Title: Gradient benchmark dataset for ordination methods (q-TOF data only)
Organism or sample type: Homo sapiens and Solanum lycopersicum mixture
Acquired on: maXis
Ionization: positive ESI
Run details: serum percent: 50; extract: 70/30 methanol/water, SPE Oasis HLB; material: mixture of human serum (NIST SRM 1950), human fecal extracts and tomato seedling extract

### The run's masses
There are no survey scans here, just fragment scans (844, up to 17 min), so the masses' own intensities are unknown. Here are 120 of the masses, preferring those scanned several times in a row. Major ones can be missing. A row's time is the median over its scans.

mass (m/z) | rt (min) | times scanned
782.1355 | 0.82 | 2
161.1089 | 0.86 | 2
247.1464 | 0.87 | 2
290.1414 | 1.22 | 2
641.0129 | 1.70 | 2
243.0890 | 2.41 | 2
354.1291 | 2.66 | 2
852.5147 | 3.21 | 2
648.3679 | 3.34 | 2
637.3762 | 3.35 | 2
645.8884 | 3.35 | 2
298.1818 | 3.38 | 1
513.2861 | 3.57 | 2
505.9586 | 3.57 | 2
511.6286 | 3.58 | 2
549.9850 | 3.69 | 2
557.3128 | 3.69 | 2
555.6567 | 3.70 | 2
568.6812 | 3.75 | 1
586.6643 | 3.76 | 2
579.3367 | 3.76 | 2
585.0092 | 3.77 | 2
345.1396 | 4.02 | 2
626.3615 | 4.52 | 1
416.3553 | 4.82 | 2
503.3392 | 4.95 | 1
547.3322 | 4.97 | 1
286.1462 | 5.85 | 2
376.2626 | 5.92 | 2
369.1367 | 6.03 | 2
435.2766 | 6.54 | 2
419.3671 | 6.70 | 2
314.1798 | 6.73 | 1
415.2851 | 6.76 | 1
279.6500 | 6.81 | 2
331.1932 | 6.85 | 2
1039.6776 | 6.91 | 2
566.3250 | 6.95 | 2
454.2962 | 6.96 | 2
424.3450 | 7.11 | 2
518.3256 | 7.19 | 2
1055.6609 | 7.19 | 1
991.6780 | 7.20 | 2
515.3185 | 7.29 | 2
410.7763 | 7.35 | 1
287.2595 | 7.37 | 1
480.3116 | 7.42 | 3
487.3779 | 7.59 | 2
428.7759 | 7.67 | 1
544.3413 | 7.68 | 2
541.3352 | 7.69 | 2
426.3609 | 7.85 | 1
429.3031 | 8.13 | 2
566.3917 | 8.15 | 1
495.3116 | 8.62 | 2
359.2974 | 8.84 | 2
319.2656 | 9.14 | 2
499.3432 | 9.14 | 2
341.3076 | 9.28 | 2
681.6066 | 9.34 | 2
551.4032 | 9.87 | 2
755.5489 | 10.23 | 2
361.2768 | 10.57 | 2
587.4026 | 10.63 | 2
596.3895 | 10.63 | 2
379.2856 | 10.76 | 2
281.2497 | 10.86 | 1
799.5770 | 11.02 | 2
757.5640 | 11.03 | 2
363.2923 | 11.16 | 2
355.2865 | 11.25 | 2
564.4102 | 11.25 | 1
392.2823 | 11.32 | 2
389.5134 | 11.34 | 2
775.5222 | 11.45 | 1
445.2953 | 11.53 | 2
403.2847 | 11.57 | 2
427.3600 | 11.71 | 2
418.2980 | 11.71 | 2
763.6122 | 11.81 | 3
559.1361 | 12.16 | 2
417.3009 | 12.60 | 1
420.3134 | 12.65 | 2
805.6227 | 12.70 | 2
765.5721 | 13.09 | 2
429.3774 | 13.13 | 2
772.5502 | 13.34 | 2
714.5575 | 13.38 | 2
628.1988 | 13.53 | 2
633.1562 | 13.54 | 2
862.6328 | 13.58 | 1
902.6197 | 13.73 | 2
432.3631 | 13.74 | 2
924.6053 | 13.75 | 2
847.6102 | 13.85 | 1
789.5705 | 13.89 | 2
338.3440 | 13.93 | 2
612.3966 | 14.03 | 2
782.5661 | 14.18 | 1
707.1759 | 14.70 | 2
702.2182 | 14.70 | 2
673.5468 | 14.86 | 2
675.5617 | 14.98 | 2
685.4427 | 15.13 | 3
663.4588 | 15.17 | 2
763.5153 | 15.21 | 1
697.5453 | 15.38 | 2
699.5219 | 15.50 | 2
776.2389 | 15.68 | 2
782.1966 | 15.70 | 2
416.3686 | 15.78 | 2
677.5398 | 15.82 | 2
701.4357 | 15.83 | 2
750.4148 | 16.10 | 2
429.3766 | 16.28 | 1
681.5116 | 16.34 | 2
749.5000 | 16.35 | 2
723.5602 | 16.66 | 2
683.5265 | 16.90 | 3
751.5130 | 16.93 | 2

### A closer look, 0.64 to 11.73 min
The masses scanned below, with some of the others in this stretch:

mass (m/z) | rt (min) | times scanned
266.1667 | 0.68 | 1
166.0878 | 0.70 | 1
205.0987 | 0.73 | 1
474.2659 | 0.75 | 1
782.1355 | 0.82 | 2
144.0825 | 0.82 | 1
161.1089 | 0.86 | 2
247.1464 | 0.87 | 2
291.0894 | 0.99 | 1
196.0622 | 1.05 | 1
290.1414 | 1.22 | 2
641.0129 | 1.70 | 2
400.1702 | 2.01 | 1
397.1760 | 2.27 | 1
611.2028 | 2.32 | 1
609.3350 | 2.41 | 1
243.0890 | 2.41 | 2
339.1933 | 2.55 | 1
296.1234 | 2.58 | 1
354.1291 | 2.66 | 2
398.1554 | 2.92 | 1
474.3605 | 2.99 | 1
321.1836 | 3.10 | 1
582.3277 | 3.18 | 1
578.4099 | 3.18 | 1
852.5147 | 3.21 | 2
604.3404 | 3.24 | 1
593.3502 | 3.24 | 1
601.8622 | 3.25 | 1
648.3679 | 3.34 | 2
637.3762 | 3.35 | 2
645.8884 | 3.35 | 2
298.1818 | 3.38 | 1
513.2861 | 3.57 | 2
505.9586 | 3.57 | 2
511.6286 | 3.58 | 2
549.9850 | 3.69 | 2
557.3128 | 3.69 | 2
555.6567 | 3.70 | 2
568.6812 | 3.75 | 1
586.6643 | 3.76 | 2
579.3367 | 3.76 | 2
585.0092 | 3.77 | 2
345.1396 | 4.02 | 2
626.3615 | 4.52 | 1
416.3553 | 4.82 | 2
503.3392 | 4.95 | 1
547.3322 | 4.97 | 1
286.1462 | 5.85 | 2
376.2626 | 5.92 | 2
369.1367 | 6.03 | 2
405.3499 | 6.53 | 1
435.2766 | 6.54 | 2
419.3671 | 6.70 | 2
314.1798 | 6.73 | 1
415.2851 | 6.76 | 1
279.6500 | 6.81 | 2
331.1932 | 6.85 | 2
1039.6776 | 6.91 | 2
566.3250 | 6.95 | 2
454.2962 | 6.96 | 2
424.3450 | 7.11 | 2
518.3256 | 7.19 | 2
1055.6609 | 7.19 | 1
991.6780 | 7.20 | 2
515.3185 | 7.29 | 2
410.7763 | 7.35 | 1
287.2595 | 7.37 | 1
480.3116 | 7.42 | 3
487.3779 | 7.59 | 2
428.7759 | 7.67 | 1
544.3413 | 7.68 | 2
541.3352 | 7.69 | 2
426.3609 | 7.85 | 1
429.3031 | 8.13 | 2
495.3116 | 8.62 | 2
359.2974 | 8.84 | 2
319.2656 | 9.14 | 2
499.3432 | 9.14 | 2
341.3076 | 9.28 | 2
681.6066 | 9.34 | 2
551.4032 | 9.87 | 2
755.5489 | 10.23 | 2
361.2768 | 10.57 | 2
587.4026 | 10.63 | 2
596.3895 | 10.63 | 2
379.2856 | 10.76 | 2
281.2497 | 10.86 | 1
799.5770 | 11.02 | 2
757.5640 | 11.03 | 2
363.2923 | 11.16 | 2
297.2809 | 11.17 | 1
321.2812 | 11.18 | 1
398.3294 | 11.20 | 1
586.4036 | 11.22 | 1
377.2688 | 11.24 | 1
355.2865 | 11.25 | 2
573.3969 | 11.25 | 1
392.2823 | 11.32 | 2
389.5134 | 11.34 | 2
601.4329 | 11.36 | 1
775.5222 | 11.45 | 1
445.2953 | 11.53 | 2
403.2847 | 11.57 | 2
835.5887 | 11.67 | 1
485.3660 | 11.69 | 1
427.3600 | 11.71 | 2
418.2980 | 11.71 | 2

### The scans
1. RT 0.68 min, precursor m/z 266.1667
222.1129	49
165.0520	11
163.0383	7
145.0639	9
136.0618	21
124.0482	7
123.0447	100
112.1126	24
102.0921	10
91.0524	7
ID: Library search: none. No confident formula. Small ions: 112.1126 C7H14N+.

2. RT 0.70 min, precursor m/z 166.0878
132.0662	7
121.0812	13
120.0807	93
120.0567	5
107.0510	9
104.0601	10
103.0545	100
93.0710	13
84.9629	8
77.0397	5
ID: [M+H]+ of C9H11NO2; best candidate, uncertain: Phenylalanine, NC(Cc1ccccc1)C(=O)O. A better scan would help confirm this.
Peaks: 120.0807 C8H10N+ loss of CH2O2; 103.0545 C8H7+ loss of CH5NO2
Candidates for C9H11NO2 [M+H]+, with the chance of each: 0.61 Phenylalanine, NC(Cc1ccccc1)C(=O)O; 0.39 not listed

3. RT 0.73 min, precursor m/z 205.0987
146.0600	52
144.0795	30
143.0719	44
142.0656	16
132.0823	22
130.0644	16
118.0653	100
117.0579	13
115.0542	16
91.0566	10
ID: C11H13N2O2+; most likely C11H12N2O2 as [M+H]+. No structure assigned. A better scan would help confirm this.
Peaks: 146.0600 C9H8NO+ loss of C2H5NO; 142.0656 C10H8N+ loss of CH5NO2; 130.0644 C9H8N+ loss of C2H5NO2; 118.0653 C8H8N+ loss of C3H5NO2; 117.0579 C8H7N+•; 115.0542 C9H7+ loss of C2H6N2O2

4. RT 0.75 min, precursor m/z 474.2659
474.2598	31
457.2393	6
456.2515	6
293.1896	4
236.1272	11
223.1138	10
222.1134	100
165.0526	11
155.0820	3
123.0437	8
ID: Likely Di-dihydrocaffeoyl spermidine, O=C(CCc1ccc(O)c(O)c1)NCCCCNCCCNC(=O)CCc1ccc(O)c(O)c1 (C25H35N3O6, [M+H]+). Likely class: Phenols.
Peaks: 474.2598 C25H36N3O6+ (precursor); 456.2515 C25H34N3O5+ loss of H2O; 293.1896 C21H25O+; 236.1272 C13H18NO3+ from *CCCCNC(=O)CCc1ccc(O)c(O)c1; 222.1134 C12H16NO3+ from *CCCNC(=O)CCc1ccc(O)c(O)c1; 165.0526 C7H7N3O2+•; 123.0437 C7H7O2+ from *Cc1ccc(O)c(O)c1
Candidates for C25H35N3O6 [M+H]+, with the chance of each: 0.79 Di-dihydrocaffeoyl spermidine, O=C(CCc1ccc(O)c(O)c1)NCCCCNCCCNC(=O)CCc1ccc(O)c(O)c1; 0.06 NCCCCN(CCCNC(=O)CCc1ccc(O)c(O)c1)C(=O)CCc1ccc(O)c(O)c1; 0.03 NCCCNCCCCN(C(=O)CCc1ccc(O)c(O)c1)C(=O)CCc1ccc(O)c(O)c1; 0.03 NCCCN(CCCCNC(=O)CCc1ccc(O)c(O)c1)C(=O)CCc1ccc(O)c(O)c1; 0.09 not listed

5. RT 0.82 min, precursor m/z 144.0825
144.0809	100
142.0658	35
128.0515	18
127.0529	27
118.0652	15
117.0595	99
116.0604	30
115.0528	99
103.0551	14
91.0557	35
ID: Ion formula probably C10H10N+. A better scan would help confirm this.

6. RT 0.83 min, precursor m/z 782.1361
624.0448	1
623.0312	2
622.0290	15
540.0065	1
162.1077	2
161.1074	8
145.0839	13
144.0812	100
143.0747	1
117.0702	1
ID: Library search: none. No confident formula. Small ions: 161.1074 C10H13N2+, 144.0812 C10H10N+.

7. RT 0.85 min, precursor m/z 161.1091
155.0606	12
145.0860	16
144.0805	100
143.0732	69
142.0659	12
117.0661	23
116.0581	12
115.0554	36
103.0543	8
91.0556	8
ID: Likely Tryptamine, NCCc1c[nH]c2ccccc12 (C10H12N2, [M+H]+).
Peaks: 144.0805 C10H10N+ loss of NH3; 143.0732 C10H9N+•; 115.0554 C9H7+ loss of CH6N2; 103.0543 C8H7+ loss of C2H6N2
Candidates for C10H12N2 [M+H]+, with the chance of each: 0.83 Tryptamine, NCCc1c[nH]c2ccccc12; 0.17 not listed

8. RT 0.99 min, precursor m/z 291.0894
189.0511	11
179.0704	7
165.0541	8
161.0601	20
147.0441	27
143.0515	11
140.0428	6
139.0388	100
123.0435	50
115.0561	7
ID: Likely epicatechin, Oc1cc(O)c2c(c1)OC(c1ccc(O)c(O)c1)C(O)C2 (C15H14O6, [M+H]+).
Peaks: 179.0704 C10H11O3+; 165.0541 C9H9O3+; 161.0601 C10H9O2+; 147.0441 C9H7O2+; 139.0388 C7H7O3+; 123.0435 C7H7O2+
Candidates for C15H14O6 [M+H]+, with the chance of each: 0.82 epicatechin, Oc1cc(O)c2c(c1)OC(c1ccc(O)c(O)c1)C(O)C2; 0.18 not listed

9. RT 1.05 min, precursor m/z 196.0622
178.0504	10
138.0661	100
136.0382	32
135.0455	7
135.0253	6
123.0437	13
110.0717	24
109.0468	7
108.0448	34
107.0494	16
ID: Ion formula C9H10NO4+; adduct and structure open.

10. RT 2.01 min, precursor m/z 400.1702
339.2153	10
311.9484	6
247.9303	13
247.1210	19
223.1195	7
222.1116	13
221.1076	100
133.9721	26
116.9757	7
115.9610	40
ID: Likely Quetiapine Sulfoxide, [O-][S+]1c2ccccc2N=C(N2CCN(CCOCCO)CC2)c2ccccc21 or a close isomer (C21H25N3O3S, [M+H]+).
Peaks: 247.1210 C14H17NO3+•; 221.1076 C15H13N2+; 116.9757 C2HN2O2S+
Candidates for C21H25N3O3S [M+H]+, with the chance of each: 0.37 Quetiapine Sulfoxide, [O-][S+]1c2ccccc2N=C(N2CCN(CCOCCO)CC2)c2ccccc21; 0.07 [O-][N+]1(CCOCCO)CCN(C2=Nc3ccccc3Sc3ccccc32)CC1; 0.56 not listed

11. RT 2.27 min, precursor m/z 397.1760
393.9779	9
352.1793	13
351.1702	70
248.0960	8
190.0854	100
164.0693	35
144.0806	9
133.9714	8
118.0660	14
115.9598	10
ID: Ion formula C22H25N2O5+; adduct and structure open.

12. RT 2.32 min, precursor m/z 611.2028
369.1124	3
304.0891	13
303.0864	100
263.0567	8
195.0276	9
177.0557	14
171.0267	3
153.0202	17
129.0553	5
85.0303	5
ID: Ion formula probably C28H35O15+. This ion alone may not settle the call.
Peaks: 303.0864 C16H15O6+; 177.0557 C10H9O3+; 129.0553 C6H9O3+

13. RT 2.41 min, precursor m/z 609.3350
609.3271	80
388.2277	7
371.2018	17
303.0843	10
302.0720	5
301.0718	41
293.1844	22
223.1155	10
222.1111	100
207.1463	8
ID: Ion formula probably C33H45N4O7+.
Peaks: 609.3271 C33H45N4O7+ (precursor); 388.2277 C26H30NO2+; 371.2018 C26H27O2+; 303.0843 C14H13N3O5+•; 207.1463 C7H19N4O3+

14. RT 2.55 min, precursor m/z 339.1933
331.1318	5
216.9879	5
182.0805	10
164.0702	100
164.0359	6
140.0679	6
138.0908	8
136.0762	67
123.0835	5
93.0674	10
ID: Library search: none. Formula candidates: C17H27N2O5+ 0.17. Small ions: 136.0762 C8H10NO+. Commonly read as 136.0762 (tyrosine immonium), though other structures fit.

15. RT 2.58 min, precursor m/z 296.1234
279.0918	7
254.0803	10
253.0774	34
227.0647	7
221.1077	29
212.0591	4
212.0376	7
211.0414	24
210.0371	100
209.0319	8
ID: Likely c1ccc2c(c1)N=C(N1CCNCC1)c1ccccc1S2 (C17H17N3S, [M+H]+). A better scan would help confirm this.
Peaks: 227.0647 C13H11N2S+ loss of C4H7N; 221.1077 C15H13N2+ loss of C2H5NS; 210.0371 C13H8NS+ from *C1=Nc2ccccc2Sc2ccccc21
Candidates for C17H17N3S [M+H]+, with the chance of each: 0.85 c1ccc2c(c1)N=C(N1CCNCC1)c1ccccc1S2; 0.15 not listed

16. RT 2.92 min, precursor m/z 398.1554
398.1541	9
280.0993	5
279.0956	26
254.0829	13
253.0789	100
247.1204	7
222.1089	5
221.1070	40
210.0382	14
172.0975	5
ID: Likely O=C(O)COCCN1CCN(C2=Nc3ccccc3Sc3ccccc32)CC1 (C21H23N3O3S, [M+H]+).
Peaks: 398.1541 C21H24N3O3S+ (precursor); 279.0956 C17H15N2S+; 253.0789 C15H13N2S+; 221.1070 C15H13N2+; 210.0382 C13H8NS+ from *C1=Nc2ccccc2Sc2ccccc21; 172.0975 C8H14NO3+
Candidates for C21H23N3O3S [M+H]+, with the chance of each: 0.73 O=C(O)COCCN1CCN(C2=Nc3ccccc3Sc3ccccc32)CC1; 0.27 not listed

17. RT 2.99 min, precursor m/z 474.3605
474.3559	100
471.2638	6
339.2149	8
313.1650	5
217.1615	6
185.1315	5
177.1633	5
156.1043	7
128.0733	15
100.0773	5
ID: Ion formula probably C29H48NO4+.

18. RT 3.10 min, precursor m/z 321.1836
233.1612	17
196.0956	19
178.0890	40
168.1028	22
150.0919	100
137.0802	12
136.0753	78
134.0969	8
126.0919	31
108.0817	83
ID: C17H25N2O4+; most likely C17H24N2O4 as [M+H]+. No structure assigned.
Peaks: 168.1028 C9H14NO2+; 150.0919 C9H12NO+; 136.0753 C8H10NO+; 134.0969 C9H12N+; 126.0919 C7H12NO+; 108.0817 C7H10N+

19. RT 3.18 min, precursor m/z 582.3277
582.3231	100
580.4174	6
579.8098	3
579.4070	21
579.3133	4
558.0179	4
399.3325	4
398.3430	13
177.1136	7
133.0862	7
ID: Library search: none. No confident formula. Small ions: 133.0862 C6H13O3+. Commonly read as 133.0862 (polyethylene glycol unit), though other structures fit.

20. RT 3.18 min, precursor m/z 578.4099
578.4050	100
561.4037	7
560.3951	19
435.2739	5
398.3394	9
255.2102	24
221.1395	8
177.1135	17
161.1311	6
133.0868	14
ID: C33H56NO7+; most likely C33H55NO7 as [M+H]+. No structure assigned.
Peaks: 578.4050 C33H56NO7+ (precursor); 561.4037 C33H55NO6+•; 560.3951 C33H54NO6+ loss of H2O; 435.2739 C25H39O6+; 255.2102 C19H27+
Candidates for C33H55NO7 [M+H]+, with the chance of each: 0.20 Capsicastrine, CC1CCC(C(C)C2C(O)CC3C4CC=C5CC(OC6OC(CO)C(O)C(O)C6O)CCC5(C)C4CCC32C)NC1; 0.15 CC1CCC2(NC1)OC1CC3C4CCC5CC(OC6OC(CO)C(O)C(O)C6O)CCC5(C)C4CCC3(C)C1C2C; 0.12 CC1CCC2C(C)C3CCC4C(CC5C4CC(O)C4CC(OC6OC(CO)C(O)C(O)C6O)CCC45C)C3CN2C1; 0.05 CC1CCC(C(C)(O)C2CC3C4CC=C5CC(OC6OC(CO)C(O)C(O)C6O)CCC5(C)C4CCC3(C)C2)NC1; 0.48 not listed

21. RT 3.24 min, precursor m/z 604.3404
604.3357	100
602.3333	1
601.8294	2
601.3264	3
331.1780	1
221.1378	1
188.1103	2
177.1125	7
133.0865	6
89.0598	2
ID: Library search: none. No confident formula. Small ions: 133.0865 C6H13O3+, 89.0598 C4H9O2+. Commonly read as 133.0865 (polyethylene glycol unit), 89.0598 (polyethylene glycol unit), though other structures fit.

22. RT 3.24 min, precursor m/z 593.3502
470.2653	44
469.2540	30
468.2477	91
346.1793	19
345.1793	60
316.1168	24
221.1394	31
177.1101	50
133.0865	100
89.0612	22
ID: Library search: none. No confident formula. Small ions: 133.0865 C6H13O3+. Commonly read as 133.0865 (polyethylene glycol unit), though other structures fit.

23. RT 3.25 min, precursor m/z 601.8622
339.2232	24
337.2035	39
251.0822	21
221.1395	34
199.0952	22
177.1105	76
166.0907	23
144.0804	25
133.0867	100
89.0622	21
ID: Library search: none. No confident formula. Small ions: 144.0804 C10H10N+, 133.0867 C6H13O3+. Commonly read as 133.0867 (polyethylene glycol unit), though other structures fit.

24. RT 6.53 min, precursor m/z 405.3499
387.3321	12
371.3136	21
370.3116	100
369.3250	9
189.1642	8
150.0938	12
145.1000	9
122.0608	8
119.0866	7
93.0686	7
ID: Ion formula C25H45N2O2+; adduct and structure open.
Peaks: 370.3116 C25H40NO+ loss of H2O + NH3; 189.1642 C14H21+; 122.0608 C7H8NO+; 119.0866 C9H11+
Candidates for C25H41NO2 [M+NH4]+, with the chance of each: 0.08 CCC1C(O)C2C3CCC(C(C)CC#N)C3(C)CCC2C2(C)CCC(O)CC12; 0.06 CNC(=O)CCC(C)C1CCC2C3CC=C4CC(O)CCC4(C)C3CCC12C; 0.86 not listed

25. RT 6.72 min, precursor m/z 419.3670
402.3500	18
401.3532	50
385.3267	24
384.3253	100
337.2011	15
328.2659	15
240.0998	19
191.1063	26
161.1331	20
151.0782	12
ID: Ion formula C26H47N2O2+; adduct and structure open.
Peaks: 401.3532 C26H45N2O+ loss of H2O; 384.3253 C26H42NO+ loss of H2O + NH3; 191.1063 C12H15O2+; 161.1331 C12H17+
Candidates for C26H46N2O2 [M+H]+, with the chance of each: 0.08 CCCCCC(O)C=CC1CC2CC(C2)C1CC=CCCCC(=O)NCCCCN (in silico); 0.05 CCCCCC(O)C=CC1CCC2CC(=CCCCC(=O)NCCCCCN)CC12 (in silico); 0.87 not listed

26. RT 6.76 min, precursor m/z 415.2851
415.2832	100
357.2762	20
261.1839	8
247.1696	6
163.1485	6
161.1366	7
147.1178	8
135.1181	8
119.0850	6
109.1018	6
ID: C24H40O4, [M+Na]+: ChenoDeoxyCholic acid or an isomer (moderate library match). CC(CCC(=O)O)C1CCC2C3C(O)CC4CC(O)CCC4(C)C3CCC12C Ambiguous: Deoxycholic acid (CC(CCC(=O)O)C1CCC2C3CCC4CC(O)CCC4(C)C3CC(O)C12C) fits too.
Peaks: 415.2832 C24H40NaO4+ (precursor); 357.2762 C22H38NaO2+ loss of C2H2O2; 247.1696 C16H23O2+; 163.1485 C12H19+; 147.1178 C11H15+; 119.0850 C9H11+; 109.1018 C8H13+

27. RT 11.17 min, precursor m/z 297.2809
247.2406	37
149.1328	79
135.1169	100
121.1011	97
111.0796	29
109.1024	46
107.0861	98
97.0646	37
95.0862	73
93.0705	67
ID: C19H37O2+; most likely C19H36O2 as [M+H]+. No structure assigned.
Peaks: 149.1328 C11H17+; 135.1169 C10H15+; 121.1011 C9H13+; 111.0796 C7H11O+; 107.0861 C8H11+; 97.0646 C6H9O+; 95.0862 C7H11+; 93.0705 C7H9+

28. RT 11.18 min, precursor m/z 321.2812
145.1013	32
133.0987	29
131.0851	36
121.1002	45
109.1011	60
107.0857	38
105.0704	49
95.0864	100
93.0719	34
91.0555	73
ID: C21H37O2+; most likely C21H36O2 as [M+H]+. No structure assigned.
Peaks: 145.1013 C11H13+; 131.0851 C10H11+; 109.1011 C8H13+; 107.0857 C8H11+; 105.0704 C8H9+; 95.0864 C7H11+
Candidates for C21H36O2 [M+H]+, with the chance of each: 0.10 pregnanediol, CC(O)C1CCC2C3CCC4CC(O)CCC4(C)C3CCC12C; 0.06 bolasterone m, CC1CC2CC(O)CCC2(C)C2CCC3(C)C(CCC3(C)O)C12; 0.04 CC12CCCC(CO)C1CCC1C2CCC2(C)C1CCC2(C)O; 0.80 not listed

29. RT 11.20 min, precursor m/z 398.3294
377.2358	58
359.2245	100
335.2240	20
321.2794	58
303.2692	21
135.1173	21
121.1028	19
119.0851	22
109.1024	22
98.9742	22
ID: C23H44NO4+; most likely C23H40O4 as [M+NH4]+. No structure assigned.

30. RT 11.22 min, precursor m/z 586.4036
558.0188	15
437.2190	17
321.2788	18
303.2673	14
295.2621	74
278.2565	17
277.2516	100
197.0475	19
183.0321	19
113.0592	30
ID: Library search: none. No confident formula.

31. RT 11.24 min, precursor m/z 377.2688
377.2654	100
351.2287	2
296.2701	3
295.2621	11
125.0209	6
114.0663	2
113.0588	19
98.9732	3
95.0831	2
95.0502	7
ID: C21H38NaO4+; most likely C21H38O4 as [M+Na]+. No structure assigned. A better scan would help confirm this.
Peaks: 377.2654 C21H38NaO4+ (precursor); 125.0209 C4H6NaO3+; 95.0502 C6H7O+

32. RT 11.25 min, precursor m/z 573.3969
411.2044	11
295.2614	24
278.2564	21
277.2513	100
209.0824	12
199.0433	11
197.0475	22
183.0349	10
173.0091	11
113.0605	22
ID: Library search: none. No confident formula. Small ions: 173.0091 C6H5O6+, 113.0605 C6H9O2+.

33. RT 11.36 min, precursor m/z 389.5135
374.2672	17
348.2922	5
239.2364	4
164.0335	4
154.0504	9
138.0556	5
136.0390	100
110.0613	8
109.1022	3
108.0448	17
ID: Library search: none. No confident formula. Small ions: 154.0504 C7H8NO3+, 138.0556 C7H8NO2+, 108.0448 C6H6NO+.

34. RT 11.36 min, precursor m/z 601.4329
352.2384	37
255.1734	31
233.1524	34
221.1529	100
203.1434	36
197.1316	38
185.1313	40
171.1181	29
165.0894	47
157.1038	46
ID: Ion formula C40H57O4+; adduct and structure open. A better scan would help confirm this.
Peaks: 352.2384 C24H32O2+•; 255.1734 C18H23O+; 221.1529 C14H21O2+; 203.1434 C14H19O+

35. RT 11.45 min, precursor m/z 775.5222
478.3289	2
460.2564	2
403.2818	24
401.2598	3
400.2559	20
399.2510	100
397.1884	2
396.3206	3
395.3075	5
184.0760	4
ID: Ion formula probably C46H72NaO8+.
Peaks: 403.2818 C23H40NaO4+; 399.2510 C23H36NaO4+

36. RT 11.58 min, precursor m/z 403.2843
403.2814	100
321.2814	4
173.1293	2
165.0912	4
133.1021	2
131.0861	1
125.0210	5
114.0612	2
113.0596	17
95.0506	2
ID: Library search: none. No confident formula. Small ions: 133.1021 C10H13+, 131.0861 C10H11+.

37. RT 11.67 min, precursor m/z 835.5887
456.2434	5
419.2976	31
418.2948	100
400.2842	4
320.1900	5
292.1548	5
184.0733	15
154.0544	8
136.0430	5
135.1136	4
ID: Tentatively the lipid FA 18:1 amide of 5-aminosalicylic acid (C25H39NO4, [2M+H]+). This ion alone may not settle the call.
Peaks: 418.2948 C25H40NO4+; 400.2842 C25H38NO3+; 292.1548 C16H22NO4+; 135.1136 C5H15N2O2+

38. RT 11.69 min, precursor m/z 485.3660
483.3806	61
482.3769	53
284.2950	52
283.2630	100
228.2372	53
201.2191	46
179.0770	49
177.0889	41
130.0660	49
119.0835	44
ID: Ion formula probably C29H50NaO4+. This ion alone may not settle the call.

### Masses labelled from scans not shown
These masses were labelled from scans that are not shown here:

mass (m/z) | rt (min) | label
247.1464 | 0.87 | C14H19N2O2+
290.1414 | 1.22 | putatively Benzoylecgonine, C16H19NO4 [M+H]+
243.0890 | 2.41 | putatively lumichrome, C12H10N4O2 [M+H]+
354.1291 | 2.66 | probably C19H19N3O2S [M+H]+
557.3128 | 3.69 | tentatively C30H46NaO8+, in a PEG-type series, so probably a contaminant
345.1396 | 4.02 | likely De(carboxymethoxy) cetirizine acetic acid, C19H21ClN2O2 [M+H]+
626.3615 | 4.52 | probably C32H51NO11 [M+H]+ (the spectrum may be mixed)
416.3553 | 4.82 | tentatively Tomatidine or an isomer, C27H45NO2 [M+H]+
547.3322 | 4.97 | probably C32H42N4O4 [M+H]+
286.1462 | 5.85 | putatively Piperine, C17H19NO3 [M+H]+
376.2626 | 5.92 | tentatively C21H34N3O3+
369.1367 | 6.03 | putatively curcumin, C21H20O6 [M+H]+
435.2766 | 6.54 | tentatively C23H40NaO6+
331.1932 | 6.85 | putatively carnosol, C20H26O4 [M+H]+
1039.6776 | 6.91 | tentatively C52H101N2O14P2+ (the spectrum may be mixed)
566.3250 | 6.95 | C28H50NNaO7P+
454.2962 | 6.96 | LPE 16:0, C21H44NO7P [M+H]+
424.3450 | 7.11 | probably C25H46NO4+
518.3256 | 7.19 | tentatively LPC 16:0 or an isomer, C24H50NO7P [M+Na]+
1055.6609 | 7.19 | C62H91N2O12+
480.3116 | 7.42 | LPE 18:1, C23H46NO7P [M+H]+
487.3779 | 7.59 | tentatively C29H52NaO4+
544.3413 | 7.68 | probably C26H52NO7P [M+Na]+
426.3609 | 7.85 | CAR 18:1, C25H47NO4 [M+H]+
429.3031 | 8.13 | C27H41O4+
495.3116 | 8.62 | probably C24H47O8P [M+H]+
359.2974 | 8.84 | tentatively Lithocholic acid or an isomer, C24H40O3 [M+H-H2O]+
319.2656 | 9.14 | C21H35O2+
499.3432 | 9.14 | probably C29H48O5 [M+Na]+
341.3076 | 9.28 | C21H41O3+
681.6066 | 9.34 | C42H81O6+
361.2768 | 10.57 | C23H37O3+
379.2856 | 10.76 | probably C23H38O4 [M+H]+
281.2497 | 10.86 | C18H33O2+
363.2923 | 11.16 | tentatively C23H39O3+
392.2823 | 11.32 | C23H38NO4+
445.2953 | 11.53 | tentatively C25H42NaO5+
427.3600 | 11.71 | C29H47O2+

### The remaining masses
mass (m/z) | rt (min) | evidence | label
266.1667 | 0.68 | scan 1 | not assigned
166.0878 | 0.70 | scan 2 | tentatively Phenylalanine, C9H11NO2 [M+H]+
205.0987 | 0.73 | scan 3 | probably C11H12N2O2 [M+H]+
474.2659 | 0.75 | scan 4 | likely Di-dihydrocaffeoyl spermidine, C25H35N3O6 [M+H]+
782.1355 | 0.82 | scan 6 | not assigned
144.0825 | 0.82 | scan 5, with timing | probably [M+H-NH3]+ of the molecule that gives 161.1089 (likely Tryptamine)
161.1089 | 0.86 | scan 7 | likely Tryptamine, C10H12N2 [M+H]+
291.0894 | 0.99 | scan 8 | likely epicatechin, C15H14O6 [M+H]+
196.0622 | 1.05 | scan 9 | probably C9H10NO4+
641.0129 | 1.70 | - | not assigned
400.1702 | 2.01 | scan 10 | likely Quetiapine Sulfoxide or an isomer, C21H25N3O3S [M+H]+
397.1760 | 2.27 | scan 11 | probably C22H25N2O5+
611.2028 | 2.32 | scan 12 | tentatively C28H35O15+
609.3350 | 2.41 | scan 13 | tentatively C33H45N4O7+
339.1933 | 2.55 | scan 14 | not assigned
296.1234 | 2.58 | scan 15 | likely c1ccc2c(c1)N=C(N1CCNCC1)c1ccccc1S2, C17H17N3S [M+H]+
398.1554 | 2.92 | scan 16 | likely O=C(O)COCCN1CCN(C2=Nc3ccccc3Sc3ccccc32)CC1, C21H23N3O3S [M+H]+
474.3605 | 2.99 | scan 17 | tentatively C29H48NO4+
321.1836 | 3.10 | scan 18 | probably C17H24N2O4 [M+H]+
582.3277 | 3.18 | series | probably an ethoxylated polymer, one of a series with steps of C2H4O
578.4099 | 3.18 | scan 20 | probably C33H55NO7 [M+H]+
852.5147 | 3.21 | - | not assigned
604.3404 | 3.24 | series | probably an ethoxylated polymer, one of a series with steps of C2H4O
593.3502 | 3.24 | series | probably an ethoxylated polymer, one of a series with steps of C2H4O
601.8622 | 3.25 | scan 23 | not assigned
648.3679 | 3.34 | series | probably an ethoxylated polymer, one of a series with steps of C2H4O
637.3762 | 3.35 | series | probably an ethoxylated polymer, one of a series with steps of C2H4O
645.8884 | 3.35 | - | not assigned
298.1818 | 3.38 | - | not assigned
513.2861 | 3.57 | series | probably an ethoxylated polymer, one of a series with steps of C2H4O
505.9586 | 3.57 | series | probably an ethoxylated polymer, one of a series with steps of C2H4O
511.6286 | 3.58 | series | probably an ethoxylated polymer, one of a series with steps of C2H4O
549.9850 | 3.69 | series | probably an ethoxylated polymer, one of a series with steps of C2H4O
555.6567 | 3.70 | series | probably an ethoxylated polymer, one of a series with steps of C2H4O
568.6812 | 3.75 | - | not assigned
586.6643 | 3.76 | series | probably an ethoxylated polymer, one of a series with steps of C2H4O
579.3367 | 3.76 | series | probably an ethoxylated polymer, one of a series with steps of C2H4O
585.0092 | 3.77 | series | probably an ethoxylated polymer, one of a series with steps of C2H4O
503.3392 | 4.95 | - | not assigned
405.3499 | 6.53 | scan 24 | C25H45N2O2+
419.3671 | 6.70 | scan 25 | C26H47N2O2+
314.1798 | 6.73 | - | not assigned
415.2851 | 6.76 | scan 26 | tentatively ChenoDeoxyCholic acid or an isomer, C24H40O4 [M+Na]+
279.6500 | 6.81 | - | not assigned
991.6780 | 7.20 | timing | probably [2M+H]+ of the molecule that gives 518.3256 (tentatively LPC 16:0 or an isomer)
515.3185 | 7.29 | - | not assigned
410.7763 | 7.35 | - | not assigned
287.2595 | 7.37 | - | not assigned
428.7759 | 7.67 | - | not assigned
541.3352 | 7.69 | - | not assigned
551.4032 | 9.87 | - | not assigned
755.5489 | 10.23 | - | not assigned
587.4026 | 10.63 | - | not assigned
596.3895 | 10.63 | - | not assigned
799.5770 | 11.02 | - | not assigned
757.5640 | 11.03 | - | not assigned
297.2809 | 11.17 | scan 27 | probably C19H36O2 [M+H]+
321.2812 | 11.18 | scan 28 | probably C21H36O2 [M+H]+
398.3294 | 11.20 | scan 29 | probably C23H40O4 [M+NH4]+
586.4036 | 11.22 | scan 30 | not assigned
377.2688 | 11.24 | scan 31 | probably C21H38O4 [M+Na]+
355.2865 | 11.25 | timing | probably [M+H]+ of the molecule that gives 377.2688 (C21H38O4)
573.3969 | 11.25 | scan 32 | not assigned
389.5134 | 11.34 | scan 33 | not assigned
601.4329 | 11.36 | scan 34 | probably C40H57O4+
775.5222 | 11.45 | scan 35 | tentatively C46H72NaO8+
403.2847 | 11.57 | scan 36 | not assigned
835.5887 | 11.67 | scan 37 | tentatively FA 18:1 amide of 5-aminosalicylic acid, C25H39NO4 [2M+H]+
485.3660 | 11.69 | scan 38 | tentatively C29H50NaO4+
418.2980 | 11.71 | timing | probably [M+H]+ of the molecule that gives 835.5887 (tentatively FA 18:1 amide of 5-aminosalicylic acid)

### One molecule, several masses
- At 0.86 min, 2 masses probably come from one molecule, likely Tryptamine (C10H12N2): 161.1089 [M+H]+ and 144.0825 [M+H-NH3]+.
- At 7.19 min, 2 masses probably come from one molecule, tentatively LPC 16:0 or an isomer (C24H50NO7P): 518.3256 [M+Na]+ and 991.6780 [2M+H]+.
- At 11.24 min, 2 masses probably come from one molecule, C21H38O4: 377.2688 [M+Na]+ and 355.2865 [M+H]+.
- At 11.67 min, 2 masses probably come from one molecule, tentatively FA 18:1 amide of 5-aminosalicylic acid (C25H39NO4): 835.5887 [2M+H]+ and 418.2980 [M+H]+.